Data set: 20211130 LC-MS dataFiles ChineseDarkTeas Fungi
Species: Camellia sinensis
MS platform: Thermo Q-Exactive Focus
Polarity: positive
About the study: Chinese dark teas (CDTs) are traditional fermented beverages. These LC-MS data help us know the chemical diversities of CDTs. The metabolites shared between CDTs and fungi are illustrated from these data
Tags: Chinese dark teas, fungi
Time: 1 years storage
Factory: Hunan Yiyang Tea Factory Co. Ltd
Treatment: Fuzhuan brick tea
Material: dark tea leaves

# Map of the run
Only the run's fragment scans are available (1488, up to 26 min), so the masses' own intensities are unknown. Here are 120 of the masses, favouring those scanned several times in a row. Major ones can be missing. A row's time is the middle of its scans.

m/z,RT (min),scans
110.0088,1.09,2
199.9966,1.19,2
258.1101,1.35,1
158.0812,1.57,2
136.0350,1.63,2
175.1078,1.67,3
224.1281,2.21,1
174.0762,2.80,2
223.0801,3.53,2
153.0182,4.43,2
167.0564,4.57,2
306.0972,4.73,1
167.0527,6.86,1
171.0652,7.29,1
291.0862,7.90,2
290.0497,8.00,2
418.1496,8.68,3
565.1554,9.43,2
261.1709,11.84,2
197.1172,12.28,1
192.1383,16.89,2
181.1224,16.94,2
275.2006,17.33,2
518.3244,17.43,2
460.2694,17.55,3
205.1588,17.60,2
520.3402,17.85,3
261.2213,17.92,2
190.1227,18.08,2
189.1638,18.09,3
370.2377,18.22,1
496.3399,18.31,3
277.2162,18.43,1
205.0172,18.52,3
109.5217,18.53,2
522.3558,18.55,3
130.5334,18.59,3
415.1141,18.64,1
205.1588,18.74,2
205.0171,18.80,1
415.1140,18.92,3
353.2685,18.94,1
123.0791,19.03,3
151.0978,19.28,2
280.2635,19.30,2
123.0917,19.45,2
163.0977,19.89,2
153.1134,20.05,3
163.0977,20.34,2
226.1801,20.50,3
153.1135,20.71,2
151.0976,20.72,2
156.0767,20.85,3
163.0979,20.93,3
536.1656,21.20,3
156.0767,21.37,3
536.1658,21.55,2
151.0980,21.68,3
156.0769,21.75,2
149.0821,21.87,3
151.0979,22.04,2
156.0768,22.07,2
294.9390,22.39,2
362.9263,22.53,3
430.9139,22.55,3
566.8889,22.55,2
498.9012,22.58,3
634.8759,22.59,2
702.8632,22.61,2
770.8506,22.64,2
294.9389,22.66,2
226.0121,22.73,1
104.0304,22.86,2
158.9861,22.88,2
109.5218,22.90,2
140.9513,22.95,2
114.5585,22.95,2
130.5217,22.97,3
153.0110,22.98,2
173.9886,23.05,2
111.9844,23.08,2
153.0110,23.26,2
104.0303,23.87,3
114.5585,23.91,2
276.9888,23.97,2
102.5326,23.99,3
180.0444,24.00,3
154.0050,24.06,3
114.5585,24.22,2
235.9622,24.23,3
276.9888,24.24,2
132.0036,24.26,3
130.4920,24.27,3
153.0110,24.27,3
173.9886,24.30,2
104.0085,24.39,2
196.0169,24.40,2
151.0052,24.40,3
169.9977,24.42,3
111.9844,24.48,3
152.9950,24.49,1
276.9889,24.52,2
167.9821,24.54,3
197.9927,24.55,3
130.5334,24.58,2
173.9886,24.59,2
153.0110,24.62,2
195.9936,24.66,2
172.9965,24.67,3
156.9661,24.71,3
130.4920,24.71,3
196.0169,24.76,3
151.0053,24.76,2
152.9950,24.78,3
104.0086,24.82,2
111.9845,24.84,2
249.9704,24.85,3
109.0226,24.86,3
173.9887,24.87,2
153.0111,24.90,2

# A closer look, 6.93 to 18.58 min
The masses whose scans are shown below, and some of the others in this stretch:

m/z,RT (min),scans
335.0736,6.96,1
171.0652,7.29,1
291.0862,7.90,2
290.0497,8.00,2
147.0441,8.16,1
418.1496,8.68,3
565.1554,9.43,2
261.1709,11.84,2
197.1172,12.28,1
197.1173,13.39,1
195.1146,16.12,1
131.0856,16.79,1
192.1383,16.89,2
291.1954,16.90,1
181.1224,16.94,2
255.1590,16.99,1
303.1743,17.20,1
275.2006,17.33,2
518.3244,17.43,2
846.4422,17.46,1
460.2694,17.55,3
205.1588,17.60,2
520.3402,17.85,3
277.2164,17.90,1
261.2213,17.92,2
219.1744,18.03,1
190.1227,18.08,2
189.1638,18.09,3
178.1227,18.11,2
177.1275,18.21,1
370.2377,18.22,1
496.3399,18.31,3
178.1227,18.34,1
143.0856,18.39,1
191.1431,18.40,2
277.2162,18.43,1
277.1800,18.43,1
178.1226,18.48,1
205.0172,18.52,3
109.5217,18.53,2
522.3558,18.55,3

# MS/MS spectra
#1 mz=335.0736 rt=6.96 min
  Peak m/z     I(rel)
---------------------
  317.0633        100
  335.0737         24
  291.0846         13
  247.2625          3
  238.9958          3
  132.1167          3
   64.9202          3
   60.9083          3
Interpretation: Best ion formula, uncertain: C14H16NaO8+. Estimated probability 0.75.
Peak assignments:
m/z 291.0846 C13H16NaO6+ (loss of CO2)
m/z 317.0633 C14H14NaO7+ (loss of H2O)
m/z 335.0737 C14H16NaO8+ precursor

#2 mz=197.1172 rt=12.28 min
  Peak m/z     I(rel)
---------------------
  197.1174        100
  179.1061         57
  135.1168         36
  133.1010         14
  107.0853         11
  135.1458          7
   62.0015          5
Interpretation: [M+H]+ of C11H16O3, probably Loliolide, CC1(C)CC(O)CC2(C)OC(=O)C=C12. Estimated probability 0.78.
Chance of each structure for C11H16O3 [M+H]+:
Loliolide, CC1(C)CC(O)CC2(C)OC(=O)C=C12, p=0.78
something else, p=0.22
Peak assignments:
m/z 107.0853 C8H11+ (loss of C3H6O3)
m/z 133.1010 C10H13+ (loss of CH2O2 + H2O)
m/z 135.1168 C10H15+ (loss of CH2O3)
m/z 179.1061 C11H15O2+ (loss of H2O)
m/z 197.1174 C11H17O3+ precursor

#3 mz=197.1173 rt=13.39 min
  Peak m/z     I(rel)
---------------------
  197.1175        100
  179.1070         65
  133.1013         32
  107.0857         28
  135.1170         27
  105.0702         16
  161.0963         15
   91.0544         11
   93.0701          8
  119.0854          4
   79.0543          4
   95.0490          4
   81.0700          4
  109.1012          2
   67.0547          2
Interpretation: Putatively Loliolide (C11H16O3, [M+H]+): CC1(C)CC(O)CC2(C)OC(=O)C=C12. Class: Benzofurans.
Peak assignments:
m/z 79.0543 C6H7+
m/z 81.0700 C6H9+
m/z 91.0544 C7H7+
m/z 93.0701 C7H9+
m/z 95.0490 C6H7O+
m/z 105.0702 C8H9+ (loss of C3H8O3)
m/z 107.0857 C8H11+ (loss of C3H6O3)
m/z 109.1012 C8H13+ (loss of C3H4O3)
m/z 119.0854 C9H11+ (loss of C2H6O3)
m/z 133.1013 C10H13+ (loss of CH2O2 + H2O)
m/z 135.1170 C10H15+ (loss of CH2O3)
m/z 161.0963 C11H13O+ (loss of 2 H2O)
m/z 179.1070 C11H15O2+ (loss of H2O)
m/z 197.1175 C11H17O3+ precursor

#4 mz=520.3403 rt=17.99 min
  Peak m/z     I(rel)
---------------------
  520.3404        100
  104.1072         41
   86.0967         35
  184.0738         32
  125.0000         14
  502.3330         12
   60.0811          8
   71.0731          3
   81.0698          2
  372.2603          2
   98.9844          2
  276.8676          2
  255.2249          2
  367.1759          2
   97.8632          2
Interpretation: [M+H]+ of LPC 18:2, C26H50NO7P (rule-based lipid annotation).
Peak assignments:
m/z 60.0811 C3H10N+
m/z 81.0698 C6H9+
m/z 86.0967 C5H12N+
m/z 98.9844 H4O4P+
m/z 104.1072 C5H14NO+
m/z 125.0000 C2H6O4P+
m/z 184.0738 C5H15NO4P+
m/z 520.3404 C26H51NO7P+ precursor

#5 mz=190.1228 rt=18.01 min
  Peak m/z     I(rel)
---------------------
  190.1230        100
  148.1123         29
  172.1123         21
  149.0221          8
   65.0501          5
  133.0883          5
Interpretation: Ion C12H16NO+, likely [M+H]+ of C12H15NO; structure open. Estimated probability 0.93.
Chance of each structure for C12H15NO [M+H]+:
N-(7-methyl-2,3-dihydro-1H-inden-4-yl)acetamide, CC(=O)Nc1ccc(C)c2c1CCC2, p=0.19
1-(2-pyrrolidin-1-ylphenyl)ethanone, CC(=O)c1ccccc1N1CCCC1, p=0.04
something else, p=0.77
Peak assignments:
m/z 148.1123 C10H14N+ (loss of C2H2O)
m/z 172.1123 C12H14N+ (loss of H2O)
m/z 190.1230 C12H16NO+ precursor

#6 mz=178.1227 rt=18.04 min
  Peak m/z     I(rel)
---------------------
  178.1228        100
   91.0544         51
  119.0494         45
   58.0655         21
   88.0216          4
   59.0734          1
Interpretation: Ion formula C11H16NO+; adduct and structure open. Estimated probability 1.00. Class: Benzene and substituted derivatives.
Chance of each structure for C11H16NO [M]+:
(3-formylphenyl)methyl-trimethylazanium, C[N+](C)(C)Cc1cccc(C=O)c1, p=0.34
(2-formylphenyl)methyl-trimethylazanium, C[N+](C)(C)Cc1ccccc1C=O, p=0.27
trimethyl(phenacyl)azanium, C[N+](C)(C)CC(=O)c1ccccc1, p=0.16
(4-formylphenyl)methyl-trimethylazanium, C[N+](C)(C)Cc1ccc(C=O)cc1, p=0.04
something else, p=0.19
Peak assignments:
m/z 58.0655 C3H8N+
m/z 91.0544 C7H7+ (loss of C4H9NO)
m/z 119.0494 C8H7O+ (loss of C3H9N)
m/z 178.1228 C11H16NO+ precursor

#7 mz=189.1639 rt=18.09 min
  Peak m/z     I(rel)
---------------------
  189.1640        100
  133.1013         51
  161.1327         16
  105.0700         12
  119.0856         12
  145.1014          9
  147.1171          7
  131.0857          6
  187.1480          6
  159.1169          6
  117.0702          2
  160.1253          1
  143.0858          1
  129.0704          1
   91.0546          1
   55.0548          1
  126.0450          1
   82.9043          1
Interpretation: Ion formula C14H21+; adduct and structure open. Estimated probability 1.00.
Peak assignments:
m/z 105.0700 C8H9+ (loss of C6H12)
m/z 117.0702 C9H9+ (loss of C5H12)
m/z 119.0856 C9H11+ (loss of C5H10)
m/z 131.0857 C10H11+ (loss of C4H10)
m/z 133.1013 C10H13+ (loss of C4H8)
m/z 145.1014 C11H13+ (loss of C3H8)
m/z 147.1171 C11H15+ (loss of C3H6)
m/z 159.1169 C12H15+ (loss of C2H6)
m/z 161.1327 C12H17+ (loss of C2H4)
m/z 189.1640 C14H21+ precursor

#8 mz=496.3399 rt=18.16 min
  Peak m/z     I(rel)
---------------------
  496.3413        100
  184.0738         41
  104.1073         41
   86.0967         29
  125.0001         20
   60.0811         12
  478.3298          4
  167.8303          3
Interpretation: Fragments are those of a lysophosphatidylcholine. Mass fits LPC 16:0, C24H50NO7P, as [M+H]+.
Peak assignments:
m/z 60.0811 C3H10N+
m/z 86.0967 C5H12N+
m/z 104.1073 C5H14NO+
m/z 125.0001 C2H6O4P+
m/z 184.0738 C5H15NO4P+
m/z 478.3298 C24H49NO6P+ (loss of H2O)
m/z 496.3413 C24H51NO7P+ precursor

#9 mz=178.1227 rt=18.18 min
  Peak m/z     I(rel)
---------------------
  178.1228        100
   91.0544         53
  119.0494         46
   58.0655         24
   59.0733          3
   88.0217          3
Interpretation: Ion formula C11H16NO+; adduct and structure open. Estimated probability 1.00.
Chance of each structure for C11H16NO [M]+:
(3-formylphenyl)methyl-trimethylazanium, C[N+](C)(C)Cc1cccc(C=O)c1, p=0.34
(2-formylphenyl)methyl-trimethylazanium, C[N+](C)(C)Cc1ccccc1C=O, p=0.27
trimethyl(phenacyl)azanium, C[N+](C)(C)CC(=O)c1ccccc1, p=0.16
(4-formylphenyl)methyl-trimethylazanium, C[N+](C)(C)Cc1ccc(C=O)cc1, p=0.04
something else, p=0.19
Peak assignments:
m/z 58.0655 C3H8N+
m/z 91.0544 C7H7+ (loss of C4H9NO)
m/z 119.0494 C8H7O+ (loss of C3H9N)
m/z 178.1228 C11H16NO+ precursor

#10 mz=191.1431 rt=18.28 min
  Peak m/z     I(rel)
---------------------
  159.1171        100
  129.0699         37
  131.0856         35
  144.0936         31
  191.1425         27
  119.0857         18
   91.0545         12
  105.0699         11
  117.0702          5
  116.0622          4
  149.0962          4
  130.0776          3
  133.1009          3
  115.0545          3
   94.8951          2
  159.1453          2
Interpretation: Ion formula C13H19O+; adduct and structure open. Estimated probability 1.00.
Peak assignments:
m/z 91.0545 C7H7+
m/z 105.0699 C8H9+ (loss of C5H10O)
m/z 117.0702 C9H9+ (loss of C4H10O)
m/z 119.0857 C9H11+ (loss of C4H8O)
m/z 129.0699 C10H9+
m/z 131.0856 C10H11+ (loss of C3H8O)
m/z 144.0936 C11H12+•
m/z 159.1171 C12H15+ (loss of CH4O)
m/z 191.1425 C13H19O+ precursor

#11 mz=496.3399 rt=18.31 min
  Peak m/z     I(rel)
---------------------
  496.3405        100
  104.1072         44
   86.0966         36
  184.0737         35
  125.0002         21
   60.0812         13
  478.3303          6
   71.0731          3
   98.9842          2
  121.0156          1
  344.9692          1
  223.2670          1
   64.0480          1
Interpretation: Level 3: LPC 16:0 | C24H50NO7P | [M+H]+.
Peak assignments:
m/z 60.0812 C3H10N+
m/z 86.0966 C5H12N+
m/z 98.9842 H4O4P+
m/z 104.1072 C5H14NO+
m/z 125.0002 C2H6O4P+
m/z 184.0737 C5H15NO4P+
m/z 478.3303 C24H49NO6P+ (loss of H2O)
m/z 496.3405 C24H51NO7P+ precursor

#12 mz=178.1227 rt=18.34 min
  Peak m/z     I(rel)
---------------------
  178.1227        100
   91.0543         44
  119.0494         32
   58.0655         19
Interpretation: Ion formula C11H16NO+; adduct and structure open. Estimated probability 1.00.
Chance of each structure for C11H16NO [M]+:
(3-formylphenyl)methyl-trimethylazanium, C[N+](C)(C)Cc1cccc(C=O)c1, p=0.34
(2-formylphenyl)methyl-trimethylazanium, C[N+](C)(C)Cc1ccccc1C=O, p=0.27
trimethyl(phenacyl)azanium, C[N+](C)(C)CC(=O)c1ccccc1, p=0.16
(4-formylphenyl)methyl-trimethylazanium, C[N+](C)(C)Cc1ccc(C=O)cc1, p=0.04
something else, p=0.19
Peak assignments:
m/z 58.0655 C3H8N+
m/z 91.0543 C7H7+ (loss of C4H9NO)
m/z 119.0494 C8H7O+ (loss of C3H9N)
m/z 178.1227 C11H16NO+ precursor

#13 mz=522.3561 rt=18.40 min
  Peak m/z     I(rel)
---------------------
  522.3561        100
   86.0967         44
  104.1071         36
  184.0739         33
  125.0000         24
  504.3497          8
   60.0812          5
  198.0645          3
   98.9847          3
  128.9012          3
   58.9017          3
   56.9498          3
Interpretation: LPC 18:1, C26H52NO7P, [M+H]+; lysophosphatidylcholine by its class-specific fragments.
Peak assignments:
m/z 60.0812 C3H10N+
m/z 86.0967 C5H12N+
m/z 98.9847 H4O4P+
m/z 104.1071 C5H14NO+
m/z 125.0000 C2H6O4P+
m/z 184.0739 C5H15NO4P+
m/z 522.3561 C26H53NO7P+ precursor

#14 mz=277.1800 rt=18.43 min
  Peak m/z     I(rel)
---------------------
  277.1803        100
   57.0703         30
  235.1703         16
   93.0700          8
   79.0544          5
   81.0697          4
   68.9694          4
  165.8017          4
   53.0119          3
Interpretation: Ion formula C17H25O3+; adduct and structure open. Estimated probability 1.00.
Peak assignments:
m/z 57.0703 C4H9+
m/z 79.0544 C6H7+
m/z 81.0697 C6H9+
m/z 93.0700 C7H9+
m/z 235.1703 C15H23O2+ (loss of C2H2O)
m/z 277.1803 C17H25O3+ precursor

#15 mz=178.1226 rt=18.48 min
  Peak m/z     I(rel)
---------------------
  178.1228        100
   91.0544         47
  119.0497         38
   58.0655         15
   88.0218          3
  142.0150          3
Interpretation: Ion C11H16NO+, likely [M+H]+ of C11H15NO; structure open. Estimated probability 0.94.
Peak assignments:
m/z 58.0655 C3H8N+
m/z 91.0544 C7H7+ (loss of C4H9NO)
m/z 119.0497 C8H7O+ (loss of C3H9N)
m/z 178.1228 C11H16NO+ precursor

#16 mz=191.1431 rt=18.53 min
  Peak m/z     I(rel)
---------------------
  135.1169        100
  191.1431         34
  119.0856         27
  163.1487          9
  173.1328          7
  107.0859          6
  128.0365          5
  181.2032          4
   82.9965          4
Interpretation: Ion formula C13H19O+; adduct and structure open. Estimated probability 1.00.
Peak assignments:
m/z 107.0859 C8H11+ (loss of C5H8O)
m/z 119.0856 C9H11+ (loss of C4H8O)
m/z 135.1169 C10H15+ (loss of C3H4O)
m/z 163.1487 C12H19+ (loss of CO)
m/z 173.1328 C13H17+ (loss of H2O)
m/z 191.1431 C13H19O+ precursor

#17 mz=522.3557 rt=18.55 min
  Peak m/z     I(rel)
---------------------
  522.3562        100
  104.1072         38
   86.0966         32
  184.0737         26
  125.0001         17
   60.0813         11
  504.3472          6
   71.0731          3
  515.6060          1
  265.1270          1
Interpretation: Lipid: LPC 18:1 (C26H52NO7P, [M+H]+).
Peak assignments:
m/z 60.0813 C3H10N+
m/z 86.0966 C5H12N+
m/z 104.1072 C5H14NO+
m/z 125.0001 C2H6O4P+
m/z 184.0737 C5H15NO4P+
m/z 522.3562 C26H53NO7P+ precursor

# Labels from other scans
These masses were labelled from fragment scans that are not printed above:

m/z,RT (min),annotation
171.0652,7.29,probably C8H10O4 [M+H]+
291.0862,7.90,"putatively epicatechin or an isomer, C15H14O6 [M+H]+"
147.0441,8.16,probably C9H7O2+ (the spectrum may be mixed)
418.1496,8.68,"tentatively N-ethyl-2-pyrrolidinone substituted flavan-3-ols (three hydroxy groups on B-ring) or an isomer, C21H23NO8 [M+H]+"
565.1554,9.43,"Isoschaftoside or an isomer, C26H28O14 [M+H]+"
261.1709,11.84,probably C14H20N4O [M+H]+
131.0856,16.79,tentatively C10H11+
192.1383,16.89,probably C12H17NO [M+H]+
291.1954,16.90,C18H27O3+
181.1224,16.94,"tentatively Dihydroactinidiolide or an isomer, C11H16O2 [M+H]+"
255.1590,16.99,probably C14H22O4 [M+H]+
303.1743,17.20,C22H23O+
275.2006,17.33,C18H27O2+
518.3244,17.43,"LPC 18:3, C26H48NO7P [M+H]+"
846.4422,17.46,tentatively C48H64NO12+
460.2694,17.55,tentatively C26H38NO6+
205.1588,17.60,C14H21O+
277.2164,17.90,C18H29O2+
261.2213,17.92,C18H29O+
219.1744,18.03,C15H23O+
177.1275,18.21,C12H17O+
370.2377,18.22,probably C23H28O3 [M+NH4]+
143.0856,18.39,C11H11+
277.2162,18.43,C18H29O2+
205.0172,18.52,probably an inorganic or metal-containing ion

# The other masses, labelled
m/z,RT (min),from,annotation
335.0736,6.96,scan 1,tentatively C14H16NaO8+
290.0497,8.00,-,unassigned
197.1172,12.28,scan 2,"likely Loliolide, C11H16O3 [M+H]+"
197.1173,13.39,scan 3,"putatively Loliolide, C11H16O3 [M+H]+"
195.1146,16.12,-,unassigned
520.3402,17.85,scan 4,"LPC 18:2, C26H50NO7P [M+H]+"
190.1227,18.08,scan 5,probably C12H15NO [M+H]+
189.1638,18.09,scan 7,C14H21+
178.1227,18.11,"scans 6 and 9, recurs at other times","C11H16NO+ (perhaps background, or a peak's tail)"
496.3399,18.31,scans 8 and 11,"LPC 16:0, C24H50NO7P [M+H]+"
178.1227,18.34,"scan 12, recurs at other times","C11H16NO+ (perhaps background, or a peak's tail)"
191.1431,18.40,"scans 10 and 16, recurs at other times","C13H19O+ (perhaps background, or a peak's tail)"
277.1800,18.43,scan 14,C17H25O3+
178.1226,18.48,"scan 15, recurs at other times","probably C11H15NO [M+H]+ (perhaps background, or a peak's tail)"
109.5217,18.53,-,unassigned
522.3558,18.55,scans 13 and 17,"LPC 18:1, C26H52NO7P [M+H]+"